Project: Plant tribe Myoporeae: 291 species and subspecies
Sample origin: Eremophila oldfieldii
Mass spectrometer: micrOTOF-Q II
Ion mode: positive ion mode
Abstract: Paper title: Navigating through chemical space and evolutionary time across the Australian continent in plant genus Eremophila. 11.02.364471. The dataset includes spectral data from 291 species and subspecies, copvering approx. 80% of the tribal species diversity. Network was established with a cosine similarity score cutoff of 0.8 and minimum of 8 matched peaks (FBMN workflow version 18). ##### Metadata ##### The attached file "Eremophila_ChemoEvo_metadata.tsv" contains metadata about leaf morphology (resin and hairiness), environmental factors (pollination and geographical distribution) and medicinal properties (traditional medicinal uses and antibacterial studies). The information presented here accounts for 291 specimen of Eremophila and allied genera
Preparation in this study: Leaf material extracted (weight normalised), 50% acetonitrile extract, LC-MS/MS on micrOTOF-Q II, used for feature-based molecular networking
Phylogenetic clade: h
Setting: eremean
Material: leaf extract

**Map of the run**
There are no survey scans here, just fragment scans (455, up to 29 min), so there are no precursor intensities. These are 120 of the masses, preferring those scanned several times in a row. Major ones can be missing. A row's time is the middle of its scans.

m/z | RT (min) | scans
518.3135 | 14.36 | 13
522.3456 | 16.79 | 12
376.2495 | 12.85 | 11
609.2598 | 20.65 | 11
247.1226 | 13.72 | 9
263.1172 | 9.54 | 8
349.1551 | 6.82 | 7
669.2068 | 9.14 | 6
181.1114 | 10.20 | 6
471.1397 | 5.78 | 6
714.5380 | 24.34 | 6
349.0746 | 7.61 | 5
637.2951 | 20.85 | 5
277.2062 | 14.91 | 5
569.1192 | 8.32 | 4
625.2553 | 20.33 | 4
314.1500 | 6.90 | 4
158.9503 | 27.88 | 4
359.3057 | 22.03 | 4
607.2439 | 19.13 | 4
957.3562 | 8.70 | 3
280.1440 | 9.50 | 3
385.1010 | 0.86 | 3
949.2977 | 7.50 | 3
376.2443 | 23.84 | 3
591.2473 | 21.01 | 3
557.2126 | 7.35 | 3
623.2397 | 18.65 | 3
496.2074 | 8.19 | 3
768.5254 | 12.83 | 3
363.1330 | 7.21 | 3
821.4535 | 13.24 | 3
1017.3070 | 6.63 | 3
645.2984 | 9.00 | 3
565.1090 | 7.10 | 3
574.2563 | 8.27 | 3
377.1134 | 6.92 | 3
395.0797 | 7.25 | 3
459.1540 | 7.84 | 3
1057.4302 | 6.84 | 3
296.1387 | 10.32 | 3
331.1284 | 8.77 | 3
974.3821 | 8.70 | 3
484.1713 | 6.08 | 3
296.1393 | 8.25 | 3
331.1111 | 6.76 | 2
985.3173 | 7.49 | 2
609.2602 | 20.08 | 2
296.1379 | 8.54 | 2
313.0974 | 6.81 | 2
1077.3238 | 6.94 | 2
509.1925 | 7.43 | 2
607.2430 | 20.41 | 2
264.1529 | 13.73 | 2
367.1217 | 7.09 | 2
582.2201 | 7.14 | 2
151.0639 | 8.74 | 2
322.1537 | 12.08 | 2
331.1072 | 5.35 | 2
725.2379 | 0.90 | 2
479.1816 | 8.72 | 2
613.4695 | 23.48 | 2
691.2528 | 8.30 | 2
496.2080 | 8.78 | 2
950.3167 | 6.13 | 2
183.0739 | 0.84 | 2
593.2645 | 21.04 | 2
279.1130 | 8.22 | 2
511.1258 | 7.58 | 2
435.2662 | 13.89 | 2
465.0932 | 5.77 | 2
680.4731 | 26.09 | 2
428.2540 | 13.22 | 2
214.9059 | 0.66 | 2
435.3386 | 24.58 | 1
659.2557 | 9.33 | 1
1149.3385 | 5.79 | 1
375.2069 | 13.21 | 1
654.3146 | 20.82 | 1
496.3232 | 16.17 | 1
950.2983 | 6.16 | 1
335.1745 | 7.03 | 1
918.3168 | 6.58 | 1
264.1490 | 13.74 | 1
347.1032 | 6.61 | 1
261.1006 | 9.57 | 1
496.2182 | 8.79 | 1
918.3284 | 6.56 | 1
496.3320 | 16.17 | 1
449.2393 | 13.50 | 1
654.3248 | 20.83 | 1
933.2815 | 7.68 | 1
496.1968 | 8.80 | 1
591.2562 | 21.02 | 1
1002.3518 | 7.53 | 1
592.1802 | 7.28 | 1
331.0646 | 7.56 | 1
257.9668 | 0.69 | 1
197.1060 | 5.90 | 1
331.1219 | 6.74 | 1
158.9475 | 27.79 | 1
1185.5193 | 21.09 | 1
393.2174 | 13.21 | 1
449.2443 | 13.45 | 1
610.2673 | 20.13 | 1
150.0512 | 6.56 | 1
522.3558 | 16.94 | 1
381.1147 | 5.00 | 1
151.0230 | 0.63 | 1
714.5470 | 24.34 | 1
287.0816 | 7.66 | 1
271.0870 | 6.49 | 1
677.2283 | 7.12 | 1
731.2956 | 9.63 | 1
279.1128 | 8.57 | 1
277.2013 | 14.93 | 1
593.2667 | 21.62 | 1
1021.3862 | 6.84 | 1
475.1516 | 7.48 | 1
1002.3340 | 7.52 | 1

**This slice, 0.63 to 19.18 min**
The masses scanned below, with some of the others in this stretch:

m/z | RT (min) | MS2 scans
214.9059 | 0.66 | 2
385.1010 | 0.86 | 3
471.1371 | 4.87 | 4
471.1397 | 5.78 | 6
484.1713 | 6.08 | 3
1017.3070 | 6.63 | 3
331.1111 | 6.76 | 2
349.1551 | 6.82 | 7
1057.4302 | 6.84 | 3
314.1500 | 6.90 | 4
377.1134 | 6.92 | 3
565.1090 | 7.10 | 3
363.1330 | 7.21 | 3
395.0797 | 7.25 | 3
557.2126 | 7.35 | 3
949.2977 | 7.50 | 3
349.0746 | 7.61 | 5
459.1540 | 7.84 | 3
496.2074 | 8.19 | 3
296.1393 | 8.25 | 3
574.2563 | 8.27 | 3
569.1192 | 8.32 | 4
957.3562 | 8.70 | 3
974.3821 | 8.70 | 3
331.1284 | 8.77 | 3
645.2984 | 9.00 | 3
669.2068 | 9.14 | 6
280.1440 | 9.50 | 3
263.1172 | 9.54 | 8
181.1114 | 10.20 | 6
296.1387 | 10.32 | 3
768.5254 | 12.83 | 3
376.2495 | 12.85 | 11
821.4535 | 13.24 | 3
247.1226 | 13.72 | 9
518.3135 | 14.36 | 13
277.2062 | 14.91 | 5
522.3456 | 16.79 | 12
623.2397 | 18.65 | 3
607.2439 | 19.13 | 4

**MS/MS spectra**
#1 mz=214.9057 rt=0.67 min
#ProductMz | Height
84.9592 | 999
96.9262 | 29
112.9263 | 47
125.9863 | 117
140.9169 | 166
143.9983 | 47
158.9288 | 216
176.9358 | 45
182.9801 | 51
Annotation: Likely inorganic or metal-containing ion. Confidence 0.80.

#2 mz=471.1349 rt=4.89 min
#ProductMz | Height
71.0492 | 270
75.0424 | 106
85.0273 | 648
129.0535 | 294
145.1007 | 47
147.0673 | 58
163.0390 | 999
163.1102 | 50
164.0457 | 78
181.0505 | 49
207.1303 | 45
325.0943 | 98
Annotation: Likely metal adduct ion. Confidence 0.58.

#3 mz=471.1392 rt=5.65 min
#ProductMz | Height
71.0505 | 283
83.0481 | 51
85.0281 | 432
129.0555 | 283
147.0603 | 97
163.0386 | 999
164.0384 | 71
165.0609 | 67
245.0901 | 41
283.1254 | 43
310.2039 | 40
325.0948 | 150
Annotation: Likely metal adduct ion. Confidence 0.58.

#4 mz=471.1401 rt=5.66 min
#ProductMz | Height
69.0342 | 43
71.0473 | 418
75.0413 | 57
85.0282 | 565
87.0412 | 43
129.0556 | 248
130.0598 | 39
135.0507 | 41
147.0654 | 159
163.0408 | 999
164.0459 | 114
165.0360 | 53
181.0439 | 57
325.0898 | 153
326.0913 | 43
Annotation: Likely metal adduct ion. Confidence 0.58.

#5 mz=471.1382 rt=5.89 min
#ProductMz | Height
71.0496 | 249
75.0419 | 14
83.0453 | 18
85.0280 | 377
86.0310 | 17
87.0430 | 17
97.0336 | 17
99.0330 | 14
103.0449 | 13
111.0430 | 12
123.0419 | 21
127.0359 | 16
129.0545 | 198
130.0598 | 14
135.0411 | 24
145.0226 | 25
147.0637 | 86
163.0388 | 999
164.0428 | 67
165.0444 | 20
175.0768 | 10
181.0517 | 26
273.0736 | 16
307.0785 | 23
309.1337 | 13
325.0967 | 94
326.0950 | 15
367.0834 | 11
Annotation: Likely metal adduct ion. Confidence 0.58.

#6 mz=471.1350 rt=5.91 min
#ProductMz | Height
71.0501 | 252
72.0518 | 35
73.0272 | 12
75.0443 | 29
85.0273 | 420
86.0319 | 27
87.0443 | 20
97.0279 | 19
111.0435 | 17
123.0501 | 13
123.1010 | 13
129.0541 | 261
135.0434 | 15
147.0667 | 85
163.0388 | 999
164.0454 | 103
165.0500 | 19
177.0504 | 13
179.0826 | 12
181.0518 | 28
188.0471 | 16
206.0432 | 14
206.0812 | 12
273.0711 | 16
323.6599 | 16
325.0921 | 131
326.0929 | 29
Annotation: Likely metal adduct ion. Confidence 0.58.

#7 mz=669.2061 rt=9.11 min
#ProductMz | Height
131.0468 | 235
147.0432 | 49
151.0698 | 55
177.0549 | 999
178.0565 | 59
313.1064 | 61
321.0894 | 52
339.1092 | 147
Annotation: Tentative composition C30H37O17+. Confidence 0.53.
Peak assignments:
  147.0432 C9H7O2+
  177.0549 C10H9O3+
  313.1064 C18H17O5+
  321.0894 C23H13O2+
  339.1092 C16H19O8+

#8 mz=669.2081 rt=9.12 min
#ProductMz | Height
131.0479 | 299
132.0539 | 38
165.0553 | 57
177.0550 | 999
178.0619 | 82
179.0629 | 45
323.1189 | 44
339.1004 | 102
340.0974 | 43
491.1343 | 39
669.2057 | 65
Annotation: Tentative composition C30H37O17+. Confidence 0.53.
Peak assignments:
  131.0479 C9H7O+
  165.0553 C9H9O3+
  177.0550 C10H9O3+
  339.1004 C23H15O3+
  669.2057 precursor

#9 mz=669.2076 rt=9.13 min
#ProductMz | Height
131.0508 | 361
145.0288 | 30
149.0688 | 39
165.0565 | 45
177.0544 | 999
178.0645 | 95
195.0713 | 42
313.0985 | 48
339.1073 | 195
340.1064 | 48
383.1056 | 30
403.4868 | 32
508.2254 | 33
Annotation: Tentative composition C30H37O17+. Confidence 0.53.
Peak assignments:
  131.0508 C9H7O+
  177.0544 C10H9O3+
  313.0985 C25H13+
  339.1073 C16H19O8+

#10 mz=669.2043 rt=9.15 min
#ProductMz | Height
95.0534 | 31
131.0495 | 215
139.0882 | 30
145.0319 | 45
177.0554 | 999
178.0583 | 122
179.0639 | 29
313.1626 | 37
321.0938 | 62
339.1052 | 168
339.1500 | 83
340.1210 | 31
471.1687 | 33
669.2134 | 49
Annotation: Tentative composition C30H37O17+. Confidence 0.53.
Peak assignments:
  131.0495 C9H7O+
  177.0554 C10H9O3+

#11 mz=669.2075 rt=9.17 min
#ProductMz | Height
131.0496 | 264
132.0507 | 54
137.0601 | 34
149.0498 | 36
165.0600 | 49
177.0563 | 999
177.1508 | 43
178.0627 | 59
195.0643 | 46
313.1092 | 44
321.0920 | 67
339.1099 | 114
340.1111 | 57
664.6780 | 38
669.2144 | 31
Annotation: Tentative composition C30H37O17+. Confidence 0.53.
Peak assignments:
  131.0496 C9H7O+
  177.0563 C10H9O3+
  195.0643 C10H11O4+
  321.0920 C23H13O2+
  339.1099 C16H19O8+

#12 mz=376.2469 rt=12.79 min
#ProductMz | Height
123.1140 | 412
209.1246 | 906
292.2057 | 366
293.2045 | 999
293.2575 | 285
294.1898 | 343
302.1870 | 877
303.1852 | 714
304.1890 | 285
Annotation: Tentative composition C22H34NO4+. A better scan would help confirm this.

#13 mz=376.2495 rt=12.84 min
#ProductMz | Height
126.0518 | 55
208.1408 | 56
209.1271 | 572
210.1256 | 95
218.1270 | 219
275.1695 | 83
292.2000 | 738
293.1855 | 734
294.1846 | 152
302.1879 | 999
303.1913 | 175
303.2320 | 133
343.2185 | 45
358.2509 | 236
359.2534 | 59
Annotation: Tentative composition C22H34NO4+. A better scan would help confirm this.

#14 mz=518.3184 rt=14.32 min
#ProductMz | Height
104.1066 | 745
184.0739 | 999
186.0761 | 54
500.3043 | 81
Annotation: Likely formula C26H48NO7P ([M+H]+, ion C26H49NO7P+). A better scan would help confirm this. Confidence 0.84.
Peak assignments:
  104.1066 C5H14NO+

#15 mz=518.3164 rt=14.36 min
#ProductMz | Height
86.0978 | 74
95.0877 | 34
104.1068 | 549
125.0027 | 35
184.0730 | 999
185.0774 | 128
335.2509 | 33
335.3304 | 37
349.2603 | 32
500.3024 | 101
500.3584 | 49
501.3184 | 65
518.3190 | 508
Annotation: Likely formula C26H48NO7P ([M+H]+, ion C26H49NO7P+). Confidence 0.88.
Peak assignments:
  86.0978 C5H12N+
  104.1068 C5H14NO+
  184.0730 C5H15NO4P+
  518.3190 precursor

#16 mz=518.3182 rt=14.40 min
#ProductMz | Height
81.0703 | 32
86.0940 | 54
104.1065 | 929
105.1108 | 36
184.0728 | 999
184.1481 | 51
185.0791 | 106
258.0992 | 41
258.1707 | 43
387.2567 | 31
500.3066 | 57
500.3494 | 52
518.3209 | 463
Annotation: Likely formula C26H48NO7P ([M+H]+, ion C26H49NO7P+). Confidence 0.88. Class: Glycerophospholipids.
Peak assignments:
  104.1065 C5H14NO+
  184.0728 C5H15NO4P+
  258.1707 C13H24NO4+
  518.3209 precursor

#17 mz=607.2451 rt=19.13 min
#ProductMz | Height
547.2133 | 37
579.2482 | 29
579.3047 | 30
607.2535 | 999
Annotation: Tentative composition C32H40NaO10+. A better scan would help confirm this.

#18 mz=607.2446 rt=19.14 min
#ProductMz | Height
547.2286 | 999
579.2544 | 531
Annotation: Tentative composition C32H40NaO10+. A better scan would help confirm this. Confidence 0.75.
Peak assignments:
  547.2286 C30H36NaO8+ loss of C2H4O2
  579.2544 C31H40NaO9+ loss of CO

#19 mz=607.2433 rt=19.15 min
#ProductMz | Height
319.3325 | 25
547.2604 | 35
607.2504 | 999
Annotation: Tentative composition C32H40NaO10+. A better scan would help confirm this. Confidence 0.75.

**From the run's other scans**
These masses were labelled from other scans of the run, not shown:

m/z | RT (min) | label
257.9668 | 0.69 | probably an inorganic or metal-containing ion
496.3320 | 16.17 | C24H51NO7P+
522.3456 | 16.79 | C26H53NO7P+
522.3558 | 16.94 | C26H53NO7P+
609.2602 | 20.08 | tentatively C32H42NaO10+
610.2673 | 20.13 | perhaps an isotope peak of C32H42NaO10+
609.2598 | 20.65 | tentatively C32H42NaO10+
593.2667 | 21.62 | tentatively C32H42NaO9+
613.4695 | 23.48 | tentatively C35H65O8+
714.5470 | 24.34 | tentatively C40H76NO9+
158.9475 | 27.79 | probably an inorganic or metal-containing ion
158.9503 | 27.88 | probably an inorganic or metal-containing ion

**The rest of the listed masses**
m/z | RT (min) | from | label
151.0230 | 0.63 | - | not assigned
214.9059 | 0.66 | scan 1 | probably an inorganic or metal-containing ion
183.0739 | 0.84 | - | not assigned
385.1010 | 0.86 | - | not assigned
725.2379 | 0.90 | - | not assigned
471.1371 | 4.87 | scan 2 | probably a metal adduct ion
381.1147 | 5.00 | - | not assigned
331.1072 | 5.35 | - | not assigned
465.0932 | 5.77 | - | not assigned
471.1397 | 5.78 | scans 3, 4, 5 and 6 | probably a metal adduct ion
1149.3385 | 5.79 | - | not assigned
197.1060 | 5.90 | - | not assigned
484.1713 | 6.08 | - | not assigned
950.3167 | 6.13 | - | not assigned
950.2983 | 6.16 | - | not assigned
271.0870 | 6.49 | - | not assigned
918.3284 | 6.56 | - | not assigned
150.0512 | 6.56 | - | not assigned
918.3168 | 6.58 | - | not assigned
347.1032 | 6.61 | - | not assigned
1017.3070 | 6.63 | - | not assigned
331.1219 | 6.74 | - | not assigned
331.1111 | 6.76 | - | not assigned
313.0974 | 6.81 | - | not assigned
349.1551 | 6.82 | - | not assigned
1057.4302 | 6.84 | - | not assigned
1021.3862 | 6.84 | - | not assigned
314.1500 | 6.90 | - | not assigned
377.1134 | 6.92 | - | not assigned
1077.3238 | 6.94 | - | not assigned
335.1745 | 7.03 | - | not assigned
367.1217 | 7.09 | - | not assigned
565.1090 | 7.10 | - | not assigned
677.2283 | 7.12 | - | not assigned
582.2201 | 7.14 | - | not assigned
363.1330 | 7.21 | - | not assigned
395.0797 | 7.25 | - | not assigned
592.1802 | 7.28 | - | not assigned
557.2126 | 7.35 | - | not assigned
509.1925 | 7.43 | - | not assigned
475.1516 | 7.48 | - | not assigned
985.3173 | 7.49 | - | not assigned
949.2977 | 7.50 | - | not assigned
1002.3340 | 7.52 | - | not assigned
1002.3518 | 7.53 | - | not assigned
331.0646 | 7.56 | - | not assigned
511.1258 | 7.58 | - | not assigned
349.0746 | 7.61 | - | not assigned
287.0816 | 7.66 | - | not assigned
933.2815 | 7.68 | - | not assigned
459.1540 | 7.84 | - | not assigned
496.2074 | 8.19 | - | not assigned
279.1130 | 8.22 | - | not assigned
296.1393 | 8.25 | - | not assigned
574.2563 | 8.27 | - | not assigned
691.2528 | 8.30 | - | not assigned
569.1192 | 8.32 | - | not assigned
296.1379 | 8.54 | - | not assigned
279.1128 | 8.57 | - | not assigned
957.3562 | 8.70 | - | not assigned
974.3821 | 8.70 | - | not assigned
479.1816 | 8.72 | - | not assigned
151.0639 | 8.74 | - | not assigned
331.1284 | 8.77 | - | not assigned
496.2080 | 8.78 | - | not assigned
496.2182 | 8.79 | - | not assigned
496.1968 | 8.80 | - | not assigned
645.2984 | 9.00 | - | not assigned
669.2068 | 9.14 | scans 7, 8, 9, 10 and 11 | tentatively C30H37O17+
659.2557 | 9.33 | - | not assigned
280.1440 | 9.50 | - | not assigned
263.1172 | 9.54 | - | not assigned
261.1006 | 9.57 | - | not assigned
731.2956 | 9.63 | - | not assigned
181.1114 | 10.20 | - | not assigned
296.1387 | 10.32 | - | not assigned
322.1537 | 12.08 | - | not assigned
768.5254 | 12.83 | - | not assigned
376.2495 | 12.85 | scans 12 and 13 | tentatively C22H34NO4+
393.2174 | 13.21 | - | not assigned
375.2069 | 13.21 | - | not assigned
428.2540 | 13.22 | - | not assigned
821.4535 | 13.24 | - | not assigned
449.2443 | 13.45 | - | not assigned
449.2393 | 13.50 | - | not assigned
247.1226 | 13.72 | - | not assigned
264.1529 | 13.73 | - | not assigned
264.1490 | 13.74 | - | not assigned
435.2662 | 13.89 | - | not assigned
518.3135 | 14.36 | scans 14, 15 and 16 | probably C26H48NO7P [M+H]+
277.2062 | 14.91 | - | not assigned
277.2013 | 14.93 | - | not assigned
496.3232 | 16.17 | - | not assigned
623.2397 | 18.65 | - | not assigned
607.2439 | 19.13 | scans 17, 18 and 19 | tentatively C32H40NaO10+
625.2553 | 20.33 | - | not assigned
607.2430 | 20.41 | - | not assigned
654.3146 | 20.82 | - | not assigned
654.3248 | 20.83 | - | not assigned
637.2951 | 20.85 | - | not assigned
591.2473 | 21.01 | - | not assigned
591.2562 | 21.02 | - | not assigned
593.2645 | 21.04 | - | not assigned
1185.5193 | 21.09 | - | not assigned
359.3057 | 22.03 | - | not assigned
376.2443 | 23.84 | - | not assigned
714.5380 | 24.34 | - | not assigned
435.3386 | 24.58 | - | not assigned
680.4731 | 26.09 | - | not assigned